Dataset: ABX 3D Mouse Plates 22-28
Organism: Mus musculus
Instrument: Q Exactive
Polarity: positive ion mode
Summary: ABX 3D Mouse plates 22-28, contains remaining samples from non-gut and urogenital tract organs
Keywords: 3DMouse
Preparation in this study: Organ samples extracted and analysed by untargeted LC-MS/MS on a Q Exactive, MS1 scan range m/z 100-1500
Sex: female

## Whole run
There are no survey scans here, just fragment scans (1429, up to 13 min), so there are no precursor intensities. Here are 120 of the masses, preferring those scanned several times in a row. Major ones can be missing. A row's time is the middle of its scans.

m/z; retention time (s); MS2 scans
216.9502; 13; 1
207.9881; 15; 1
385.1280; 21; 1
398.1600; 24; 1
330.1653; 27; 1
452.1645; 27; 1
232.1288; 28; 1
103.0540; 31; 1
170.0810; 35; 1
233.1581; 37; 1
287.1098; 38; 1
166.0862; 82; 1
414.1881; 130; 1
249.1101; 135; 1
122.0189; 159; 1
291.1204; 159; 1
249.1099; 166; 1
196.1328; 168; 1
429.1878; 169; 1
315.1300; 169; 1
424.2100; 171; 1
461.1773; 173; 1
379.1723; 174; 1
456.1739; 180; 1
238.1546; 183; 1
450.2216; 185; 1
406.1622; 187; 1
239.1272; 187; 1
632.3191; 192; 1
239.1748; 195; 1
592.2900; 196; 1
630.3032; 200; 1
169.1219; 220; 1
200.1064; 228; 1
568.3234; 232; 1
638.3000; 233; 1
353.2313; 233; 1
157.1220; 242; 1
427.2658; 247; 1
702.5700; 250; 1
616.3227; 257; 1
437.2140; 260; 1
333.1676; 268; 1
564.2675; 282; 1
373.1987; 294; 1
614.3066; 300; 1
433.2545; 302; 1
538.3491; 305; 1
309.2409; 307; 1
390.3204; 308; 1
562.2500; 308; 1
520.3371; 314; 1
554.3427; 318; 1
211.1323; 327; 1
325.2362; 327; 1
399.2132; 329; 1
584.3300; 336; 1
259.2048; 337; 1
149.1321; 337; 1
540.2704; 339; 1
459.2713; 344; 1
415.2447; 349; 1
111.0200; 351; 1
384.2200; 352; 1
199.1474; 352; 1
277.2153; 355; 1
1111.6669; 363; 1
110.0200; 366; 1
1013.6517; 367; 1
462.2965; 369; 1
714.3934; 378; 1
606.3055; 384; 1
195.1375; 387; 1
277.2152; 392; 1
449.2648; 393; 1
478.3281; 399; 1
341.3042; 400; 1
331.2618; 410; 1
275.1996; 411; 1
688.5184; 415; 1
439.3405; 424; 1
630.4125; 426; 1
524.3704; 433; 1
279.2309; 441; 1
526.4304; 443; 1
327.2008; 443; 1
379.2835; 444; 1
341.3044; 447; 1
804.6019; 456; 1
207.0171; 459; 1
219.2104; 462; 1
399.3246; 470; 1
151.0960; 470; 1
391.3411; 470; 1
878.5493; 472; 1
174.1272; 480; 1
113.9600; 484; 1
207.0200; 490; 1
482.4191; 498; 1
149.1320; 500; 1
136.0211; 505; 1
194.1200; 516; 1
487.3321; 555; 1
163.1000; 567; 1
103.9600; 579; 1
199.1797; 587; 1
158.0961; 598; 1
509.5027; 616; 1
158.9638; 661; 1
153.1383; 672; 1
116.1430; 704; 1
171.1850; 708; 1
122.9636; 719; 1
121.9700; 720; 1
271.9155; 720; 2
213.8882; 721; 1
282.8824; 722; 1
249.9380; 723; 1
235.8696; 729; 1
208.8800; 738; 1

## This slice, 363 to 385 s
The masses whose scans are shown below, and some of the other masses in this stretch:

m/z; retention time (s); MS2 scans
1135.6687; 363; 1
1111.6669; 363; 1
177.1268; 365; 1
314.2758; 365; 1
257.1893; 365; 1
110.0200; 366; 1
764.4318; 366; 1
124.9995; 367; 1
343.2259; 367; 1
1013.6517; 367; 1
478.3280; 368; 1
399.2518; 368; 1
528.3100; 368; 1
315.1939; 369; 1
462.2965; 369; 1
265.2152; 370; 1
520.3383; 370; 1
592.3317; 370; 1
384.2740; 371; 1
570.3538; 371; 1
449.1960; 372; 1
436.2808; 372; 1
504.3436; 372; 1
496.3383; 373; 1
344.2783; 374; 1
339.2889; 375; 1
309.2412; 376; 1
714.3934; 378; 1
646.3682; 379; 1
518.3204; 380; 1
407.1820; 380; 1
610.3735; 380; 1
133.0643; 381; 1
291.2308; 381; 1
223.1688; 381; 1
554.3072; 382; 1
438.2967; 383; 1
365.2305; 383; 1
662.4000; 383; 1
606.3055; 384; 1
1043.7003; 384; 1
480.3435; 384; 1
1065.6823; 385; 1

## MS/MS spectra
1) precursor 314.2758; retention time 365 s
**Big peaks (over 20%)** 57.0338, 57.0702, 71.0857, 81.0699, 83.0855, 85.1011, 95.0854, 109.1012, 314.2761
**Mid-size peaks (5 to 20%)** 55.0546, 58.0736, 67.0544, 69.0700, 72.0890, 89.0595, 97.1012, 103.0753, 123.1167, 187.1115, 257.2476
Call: Tentatively the lipid MG 16:0 (C19H38O4, [M+H-H2O]+). What was isolated is the M+1 isotope of that ion. Confidence 0.58.

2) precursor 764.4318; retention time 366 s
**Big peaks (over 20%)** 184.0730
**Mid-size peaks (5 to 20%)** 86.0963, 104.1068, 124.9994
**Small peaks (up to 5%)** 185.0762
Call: Fragments with one fitting formula: 104.1068 C5H14NO+, 86.0963 C5H12N+. Often a marker: 104.1068 (choline); isomers are possible. No confident formula. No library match.

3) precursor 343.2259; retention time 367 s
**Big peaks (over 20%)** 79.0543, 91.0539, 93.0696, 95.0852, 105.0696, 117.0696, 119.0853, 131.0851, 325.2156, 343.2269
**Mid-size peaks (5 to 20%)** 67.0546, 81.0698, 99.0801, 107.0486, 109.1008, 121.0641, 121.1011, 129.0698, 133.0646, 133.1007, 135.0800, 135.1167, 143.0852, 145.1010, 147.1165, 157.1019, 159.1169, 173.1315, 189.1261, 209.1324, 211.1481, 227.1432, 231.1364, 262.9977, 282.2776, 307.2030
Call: Ion C22H31O3+, likely [M+H]+ of C22H30O3; structure open. Confidence 0.84.
Structure candidates, most likely first:
Iloprost, CC#CCC(C)C(O)C=CC1C(O)CC2CC(=CCCCC(=O)O)CC21 as [M+H-H2O]+ (0.11)
CC12CCC3C(CC(O)C45CC4CCC35C)C1CCC21C=CC(=O)O1 as [M+H]+ (0.04)
CCC=CCC1OC1=CC=CCC=CCC=CCC=CCCC(=O)O as [M+H]+ (0.03)
none of these (0.82)
Fragment ions:
343.2269 precursor
325.2156 C22H29O2+
227.1432 C16H19O+
211.1481 C16H19+
209.1324 C16H17+
189.1261 C13H17O+
173.1315 C13H17+
159.1169 C12H15+
147.1165 C11H15+
145.1010 C11H13+
143.0852 C11H11+
135.1167 C10H15+
135.0800 C9H11O+
133.1007 C10H13+
133.0646 C9H9O+
131.0851 C10H11+
129.0698 C10H9+
121.1011 C9H13+
121.0641 C8H9O+
119.0853 C9H11+
117.0696 C9H9+
109.1008 C8H13+
107.0486 C7H7O+
105.0696 C8H9+
99.0801 C6H11O+
95.0852 C7H11+
93.0696 C7H9+
91.0539 C7H7+
81.0698 C6H9+
79.0543 C6H7+
67.0546 C5H7+

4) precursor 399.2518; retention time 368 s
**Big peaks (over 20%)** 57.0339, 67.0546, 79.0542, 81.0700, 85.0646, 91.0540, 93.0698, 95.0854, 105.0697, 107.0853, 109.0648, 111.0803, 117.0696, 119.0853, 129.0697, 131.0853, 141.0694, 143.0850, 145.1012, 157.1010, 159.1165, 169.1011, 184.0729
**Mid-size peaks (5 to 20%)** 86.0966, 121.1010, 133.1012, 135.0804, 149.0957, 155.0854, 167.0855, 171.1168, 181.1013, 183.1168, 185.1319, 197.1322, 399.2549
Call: The ion is C25H35O4+. Confidence 0.96.
Fragment ions:
399.2549 precursor
197.1322 C15H17+
185.1319 C14H17+
183.1168 C14H15+
181.1013 C14H13+
171.1168 C13H15+
169.1011 C13H13+
167.0855 C13H11+
159.1165 C12H15+
157.1010 C12H13+
155.0854 C12H11+
149.0957 C10H13O+
145.1012 C11H13+
143.0850 C11H11+
141.0694 C11H9+
135.0804 C9H11O+
133.1012 C10H13+
131.0853 C10H11+
129.0697 C10H9+
121.1010 C9H13+
119.0853 C9H11+
117.0696 C9H9+
111.0803 C7H11O+
109.0648 C7H9O+
107.0853 C8H11+
105.0697 C8H9+
95.0854 C7H11+
93.0698 C7H9+
91.0540 C7H7+
85.0646 C5H9O+
81.0700 C6H9+
79.0542 C6H7+
67.0546 C5H7+
57.0339 C3H5O+

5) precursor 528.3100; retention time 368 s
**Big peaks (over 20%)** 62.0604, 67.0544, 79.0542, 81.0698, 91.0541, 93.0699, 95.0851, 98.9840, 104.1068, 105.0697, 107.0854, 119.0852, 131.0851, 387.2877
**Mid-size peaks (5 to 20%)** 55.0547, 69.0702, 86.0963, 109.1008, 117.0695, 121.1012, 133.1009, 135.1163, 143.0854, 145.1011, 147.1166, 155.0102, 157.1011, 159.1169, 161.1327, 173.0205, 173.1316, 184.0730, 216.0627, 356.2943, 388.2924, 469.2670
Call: The ion is C27H47NO7P+. Confidence 1.00. Class: Glycerophospholipids.
Fragment ions:
387.2877 C25H39O3+
356.2943 C24H38NO+
216.0627 C5H15NO6P+
184.0730 C5H15NO4P+
173.1316 C13H17+
173.0205 C3H10O6P+
161.1327 C12H17+
159.1169 C12H15+
157.1011 C12H13+
155.0102 C3H8O5P+
147.1166 C11H15+
145.1011 C11H13+
143.0854 C11H11+
135.1163 C10H15+
133.1009 C10H13+
131.0851 C10H11+
121.1012 C9H13+
119.0852 C9H11+
117.0695 C9H9+
109.1008 C8H13+
107.0854 C8H11+
105.0697 C8H9+
104.1068 C5H14NO+
98.9840 H4O4P+
95.0851 C7H11+
93.0699 C7H9+
91.0541 C7H7+
86.0963 C5H12N+
81.0698 C6H9+
79.0542 C6H7+
69.0702 C5H9+
67.0544 C5H7+
62.0604 C2H8NO+
55.0547 C4H7+

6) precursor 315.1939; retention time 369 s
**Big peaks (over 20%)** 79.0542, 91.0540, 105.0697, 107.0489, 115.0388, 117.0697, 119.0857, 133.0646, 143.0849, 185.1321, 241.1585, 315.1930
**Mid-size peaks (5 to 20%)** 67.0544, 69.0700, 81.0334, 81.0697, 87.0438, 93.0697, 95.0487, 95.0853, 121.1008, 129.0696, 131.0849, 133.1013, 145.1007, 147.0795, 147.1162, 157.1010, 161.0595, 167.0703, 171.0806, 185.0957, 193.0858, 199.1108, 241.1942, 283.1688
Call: The ion is C20H27O3+. Confidence 0.96.
Fragment ions:
315.1930 precursor
283.1688 C19H23O2+
241.1942 C18H25+
241.1585 C17H21O+
199.1108 C14H15O+
193.0858 C11H13O3+
185.1321 C14H17+
185.0957 C13H13O+
171.0806 C12H11O+
167.0703 C9H11O3+
161.0595 C10H9O2+
157.1010 C12H13+
147.1162 C11H15+
147.0795 C10H11O+
145.1007 C11H13+
143.0849 C11H11+
133.1013 C10H13+
133.0646 C9H9O+
131.0849 C10H11+
129.0696 C10H9+
121.1008 C9H13+
119.0857 C9H11+
117.0697 C9H9+
115.0388 C5H7O3+
107.0489 C7H7O+
105.0697 C8H9+
95.0853 C7H11+
95.0487 C6H7O+
93.0697 C7H9+
91.0540 C7H7+
87.0438 C4H7O2+
81.0697 C6H9+
81.0334 C5H5O+
79.0542 C6H7+
69.0700 C5H9+
67.0544 C5H7+

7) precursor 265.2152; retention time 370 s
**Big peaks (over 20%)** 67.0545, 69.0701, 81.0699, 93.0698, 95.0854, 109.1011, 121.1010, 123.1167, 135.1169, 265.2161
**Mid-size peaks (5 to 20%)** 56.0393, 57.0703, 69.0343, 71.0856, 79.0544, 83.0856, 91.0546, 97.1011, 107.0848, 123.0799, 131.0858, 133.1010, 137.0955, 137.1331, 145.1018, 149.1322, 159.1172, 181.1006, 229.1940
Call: The ion is C17H29O2+. Confidence 1.00. Class: Fatty Acyls.
Fragment ions:
265.2161 precursor
229.1940 C17H25+
149.1322 C11H17+
145.1018 C11H13+
137.1331 C10H17+
137.0955 C9H13O+
135.1169 C10H15+
133.1010 C10H13+
131.0858 C10H11+
123.1167 C9H15+
123.0799 C8H11O+
121.1010 C9H13+
109.1011 C8H13+
107.0848 C8H11+
97.1011 C7H13+
95.0854 C7H11+
93.0698 C7H9+
91.0546 C7H7+
83.0856 C6H11+
81.0699 C6H9+
79.0544 C6H7+
71.0856 C5H11+
69.0701 C5H9+
69.0343 C4H5O+
67.0545 C5H7+
57.0703 C4H9+

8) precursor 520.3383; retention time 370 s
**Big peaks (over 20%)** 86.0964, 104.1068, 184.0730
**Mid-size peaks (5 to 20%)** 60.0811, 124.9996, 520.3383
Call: Lipid: LPC 18:2 (C26H50NO7P, [M+H]+).
Fragment ions:
520.3383 precursor
184.0730 C5H15NO4P+
124.9996 C2H6O4P+
104.1068 C5H14NO+
86.0964 C5H12N+
60.0811 C3H10N+

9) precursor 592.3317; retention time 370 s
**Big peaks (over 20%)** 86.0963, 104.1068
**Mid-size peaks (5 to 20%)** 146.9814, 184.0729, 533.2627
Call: Fragments with one fitting formula: 104.1068 C5H14NO+, 86.0963 C5H12N+. Often a marker: 104.1068 (choline); isomers are possible. No confident formula. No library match.

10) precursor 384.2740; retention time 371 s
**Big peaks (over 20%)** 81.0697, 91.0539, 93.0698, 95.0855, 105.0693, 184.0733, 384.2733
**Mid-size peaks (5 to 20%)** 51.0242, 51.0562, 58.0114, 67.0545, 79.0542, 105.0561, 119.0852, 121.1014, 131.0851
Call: Fragments with one fitting formula: 131.0851 C10H11+, 121.1014 C9H13+, 119.0852 C9H11+, 105.0693 C8H9+, 95.0855 C7H11+, 93.0698 C7H9+, 91.0539 C7H7+, 81.0697 C6H9+, 79.0542 C6H7+, 67.0545 C5H7+. Often a marker: 91.0539 (benzyl or tropylium); isomers are possible. No confident formula. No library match.

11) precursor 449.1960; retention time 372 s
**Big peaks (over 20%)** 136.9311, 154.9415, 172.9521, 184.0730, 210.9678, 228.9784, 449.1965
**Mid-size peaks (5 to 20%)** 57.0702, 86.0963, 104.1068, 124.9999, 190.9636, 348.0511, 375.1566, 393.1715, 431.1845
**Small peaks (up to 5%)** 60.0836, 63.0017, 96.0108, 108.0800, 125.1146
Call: Fragments with one fitting formula: 108.0800 C7H10N+, 104.1068 C5H14NO+, 86.0963 C5H12N+, 57.0702 C4H9+. No confident formula. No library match.

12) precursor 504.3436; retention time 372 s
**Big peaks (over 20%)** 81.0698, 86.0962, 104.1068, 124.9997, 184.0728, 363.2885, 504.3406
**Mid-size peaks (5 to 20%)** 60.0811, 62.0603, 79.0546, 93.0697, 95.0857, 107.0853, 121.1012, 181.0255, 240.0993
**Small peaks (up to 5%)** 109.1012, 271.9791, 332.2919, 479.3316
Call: Ion C26H51NO6P+, likely [M+H]+ of C26H50NO6P; structure open. Confidence 0.91. Class: Glycerophospholipids.
Fragment ions:
504.3406 precursor
363.2885 C23H39O3+
240.0993 C8H19NO5P+
184.0728 C5H15NO4P+
181.0255 C5H10O5P+
124.9997 C2H6O4P+
121.1012 C9H13+
109.1012 C8H13+
107.0853 C8H11+
104.1068 C5H14NO+
95.0857 C7H11+
93.0697 C7H9+
86.0962 C5H12N+
81.0698 C6H9+
79.0546 C6H7+
62.0603 C2H8NO+
60.0811 C3H10N+

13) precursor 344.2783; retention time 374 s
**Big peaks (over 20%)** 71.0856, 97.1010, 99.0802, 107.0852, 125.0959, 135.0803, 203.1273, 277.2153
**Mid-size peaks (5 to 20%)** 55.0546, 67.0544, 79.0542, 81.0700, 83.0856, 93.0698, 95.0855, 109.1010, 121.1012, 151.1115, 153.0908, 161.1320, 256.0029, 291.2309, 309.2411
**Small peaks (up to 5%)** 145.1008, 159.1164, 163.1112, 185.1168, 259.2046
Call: The ion is C19H38NO4+. Confidence 0.97. Class: Fatty Acyls.
Fragment ions:
309.2411 C19H33O3+
291.2309 C19H31O2+
277.2153 C18H29O2+
259.2046 C18H27O+
203.1273 C10H19O4+
185.1168 C10H17O3+
163.1112 C11H15O+
161.1320 C12H17+
159.1164 C12H15+
153.0908 C9H13O2+
151.1115 C10H15O+
145.1008 C11H13+
135.0803 C9H11O+
125.0959 C8H13O+
121.1012 C9H13+
109.1010 C8H13+
107.0852 C8H11+
99.0802 C6H11O+
97.1010 C7H13+
95.0855 C7H11+
93.0698 C7H9+
83.0856 C6H11+
81.0700 C6H9+
79.0542 C6H7+
71.0856 C5H11+
67.0544 C5H7+
55.0546 C4H7+

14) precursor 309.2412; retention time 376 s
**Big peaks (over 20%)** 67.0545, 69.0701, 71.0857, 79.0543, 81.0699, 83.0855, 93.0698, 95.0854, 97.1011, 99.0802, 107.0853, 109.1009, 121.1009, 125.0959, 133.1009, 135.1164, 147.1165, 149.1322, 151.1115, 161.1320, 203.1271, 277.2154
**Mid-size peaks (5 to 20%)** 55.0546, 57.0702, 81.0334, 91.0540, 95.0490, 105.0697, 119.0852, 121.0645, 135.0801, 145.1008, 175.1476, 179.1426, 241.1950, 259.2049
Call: The ion is C19H33O3+. Confidence 1.00. Class: Fatty Acyls.
Fragment ions:
277.2154 C18H29O2+
259.2049 C18H27O+
241.1950 C18H25+
179.1426 C12H19O+
175.1476 C13H19+
161.1320 C12H17+
151.1115 C10H15O+
149.1322 C11H17+
147.1165 C11H15+
145.1008 C11H13+
135.1164 C10H15+
135.0801 C9H11O+
133.1009 C10H13+
125.0959 C8H13O+
121.1009 C9H13+
121.0645 C8H9O+
119.0852 C9H11+
109.1009 C8H13+
107.0853 C8H11+
105.0697 C8H9+
99.0802 C6H11O+
97.1011 C7H13+
95.0854 C7H11+
95.0490 C6H7O+
93.0698 C7H9+
91.0540 C7H7+
83.0855 C6H11+
81.0699 C6H9+
81.0334 C5H5O+
79.0543 C6H7+
71.0857 C5H11+
69.0701 C5H9+
67.0545 C5H7+
57.0702 C4H9+
55.0546 C4H7+

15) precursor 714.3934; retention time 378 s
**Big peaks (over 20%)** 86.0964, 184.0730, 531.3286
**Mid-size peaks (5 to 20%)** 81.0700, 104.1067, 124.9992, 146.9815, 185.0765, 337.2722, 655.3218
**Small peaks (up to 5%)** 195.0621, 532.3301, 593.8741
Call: The ion is C34H62NNaO11P+. Confidence 0.93. Class: Glycerophospholipids.
Fragment ions:
655.3218 C31H53NaO11P+
337.2722 C21H37O3+
195.0621 C8H12NaO4+
146.9815 C2H5NaO4P+
104.1067 C5H14NO+
86.0964 C5H12N+
81.0700 C6H9+

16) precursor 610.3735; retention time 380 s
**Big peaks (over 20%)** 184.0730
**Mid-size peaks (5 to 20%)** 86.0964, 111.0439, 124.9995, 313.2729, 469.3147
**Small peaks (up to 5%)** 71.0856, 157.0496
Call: Ion C29H57NO10P+, likely [M+H]+ of C29H56NO10P; structure open. Confidence 0.85. Class: Glycerophospholipids.
Fragment ions:
469.3147 C26H45O7+
313.2729 C19H37O3+
184.0730 C5H15NO4P+
157.0496 C7H9O4+
124.9995 C2H6O4P+
111.0439 C6H7O2+
86.0964 C5H12N+
71.0856 C5H11+

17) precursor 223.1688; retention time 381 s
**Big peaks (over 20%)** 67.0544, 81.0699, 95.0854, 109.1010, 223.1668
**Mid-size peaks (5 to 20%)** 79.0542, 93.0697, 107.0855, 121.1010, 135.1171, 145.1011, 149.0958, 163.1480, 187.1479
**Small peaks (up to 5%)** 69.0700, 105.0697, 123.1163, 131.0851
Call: The ion is C14H23O2+. Confidence 1.00.
Fragment ions:
223.1668 precursor
187.1479 C14H19+
163.1480 C12H19+
149.0958 C10H13O+
145.1011 C11H13+
135.1171 C10H15+
123.1163 C9H15+
121.1010 C9H13+
109.1010 C8H13+
107.0855 C8H11+
105.0697 C8H9+
95.0854 C7H11+
93.0697 C7H9+
81.0699 C6H9+
79.0542 C6H7+
69.0700 C5H9+
67.0544 C5H7+

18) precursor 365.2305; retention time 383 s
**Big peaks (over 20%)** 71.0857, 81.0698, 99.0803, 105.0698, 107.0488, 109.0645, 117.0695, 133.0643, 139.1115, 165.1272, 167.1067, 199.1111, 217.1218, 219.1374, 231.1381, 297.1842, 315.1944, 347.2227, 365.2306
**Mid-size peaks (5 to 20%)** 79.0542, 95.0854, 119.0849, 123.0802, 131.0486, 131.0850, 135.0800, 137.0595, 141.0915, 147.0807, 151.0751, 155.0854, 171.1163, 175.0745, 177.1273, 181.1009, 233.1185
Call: The ion is C21H33O5+. Confidence 0.99.
Fragment ions:
365.2306 precursor
315.1944 C20H27O3+
297.1842 C20H25O2+
231.1381 C15H19O2+
219.1374 C14H19O2+
217.1218 C14H17O2+
199.1111 C14H15O+
181.1009 C14H13+
177.1273 C12H17O+
175.0745 C11H11O2+
171.1163 C13H15+
167.1067 C10H15O2+
165.1272 C11H17O+
155.0854 C12H11+
151.0751 C9H11O2+
147.0807 C10H11O+
141.0915 C8H13O2+
139.1115 C9H15O+
137.0595 C8H9O2+
135.0800 C9H11O+
133.0643 C9H9O+
131.0850 C10H11+
131.0486 C9H7O+
123.0802 C8H11O+
119.0849 C9H11+
117.0695 C9H9+
109.0645 C7H9O+
107.0488 C7H7O+
105.0698 C8H9+
99.0803 C6H11O+
95.0854 C7H11+
81.0698 C6H9+
79.0542 C6H7+
71.0857 C5H11+

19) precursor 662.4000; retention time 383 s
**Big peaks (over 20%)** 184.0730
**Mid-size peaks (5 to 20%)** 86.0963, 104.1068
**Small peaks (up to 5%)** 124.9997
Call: Ion formula probably C33H61NO10P+.
Fragment ions:
184.0730 C5H15NO4P+
124.9997 C2H6O4P+
104.1068 C5H14NO+
86.0963 C5H12N+

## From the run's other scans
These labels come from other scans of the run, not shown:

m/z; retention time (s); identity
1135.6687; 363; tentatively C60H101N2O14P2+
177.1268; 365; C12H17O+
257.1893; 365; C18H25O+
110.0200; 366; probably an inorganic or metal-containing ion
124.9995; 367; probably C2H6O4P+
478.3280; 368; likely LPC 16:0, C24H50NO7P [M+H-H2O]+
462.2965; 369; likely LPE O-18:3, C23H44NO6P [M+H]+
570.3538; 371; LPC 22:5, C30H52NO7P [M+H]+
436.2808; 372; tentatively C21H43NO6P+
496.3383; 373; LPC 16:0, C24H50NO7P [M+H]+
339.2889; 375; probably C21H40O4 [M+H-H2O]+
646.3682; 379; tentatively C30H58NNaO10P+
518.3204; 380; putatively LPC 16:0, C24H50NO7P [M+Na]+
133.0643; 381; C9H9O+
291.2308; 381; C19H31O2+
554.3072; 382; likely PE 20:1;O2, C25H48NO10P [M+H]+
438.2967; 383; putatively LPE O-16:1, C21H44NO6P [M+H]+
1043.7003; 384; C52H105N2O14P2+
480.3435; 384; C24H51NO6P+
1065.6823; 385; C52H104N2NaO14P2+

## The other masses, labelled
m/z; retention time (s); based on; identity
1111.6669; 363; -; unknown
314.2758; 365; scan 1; perhaps an isotope peak of C19H37O3+
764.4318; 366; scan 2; unknown
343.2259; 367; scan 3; probably C22H30O3 [M+H]+
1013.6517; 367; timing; probably [2M+Na]+ of the molecule that gives 478.3280 (likely LPC 16:0)
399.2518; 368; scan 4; C25H35O4+
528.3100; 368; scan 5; C27H47NO7P+
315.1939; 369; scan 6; C20H27O3+
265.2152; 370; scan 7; C17H29O2+
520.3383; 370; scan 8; LPC 18:2, C26H50NO7P [M+H]+
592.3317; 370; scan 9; unknown
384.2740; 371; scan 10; unknown
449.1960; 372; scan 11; unknown
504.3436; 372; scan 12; probably C26H50NO6P [M+H]+
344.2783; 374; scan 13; C19H38NO4+
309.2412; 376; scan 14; C19H33O3+
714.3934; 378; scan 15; C34H62NNaO11P+
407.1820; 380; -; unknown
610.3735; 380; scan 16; probably C29H56NO10P [M+H]+
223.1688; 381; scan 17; C14H23O2+
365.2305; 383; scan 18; C21H33O5+
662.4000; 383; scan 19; tentatively C33H61NO10P+
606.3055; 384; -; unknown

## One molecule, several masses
- At 368 s, 2 masses probably come from one molecule, likely LPC 16:0 (C24H50NO7P): 478.3280 [M+H-H2O]+ and 1013.6517 [2M+Na]+.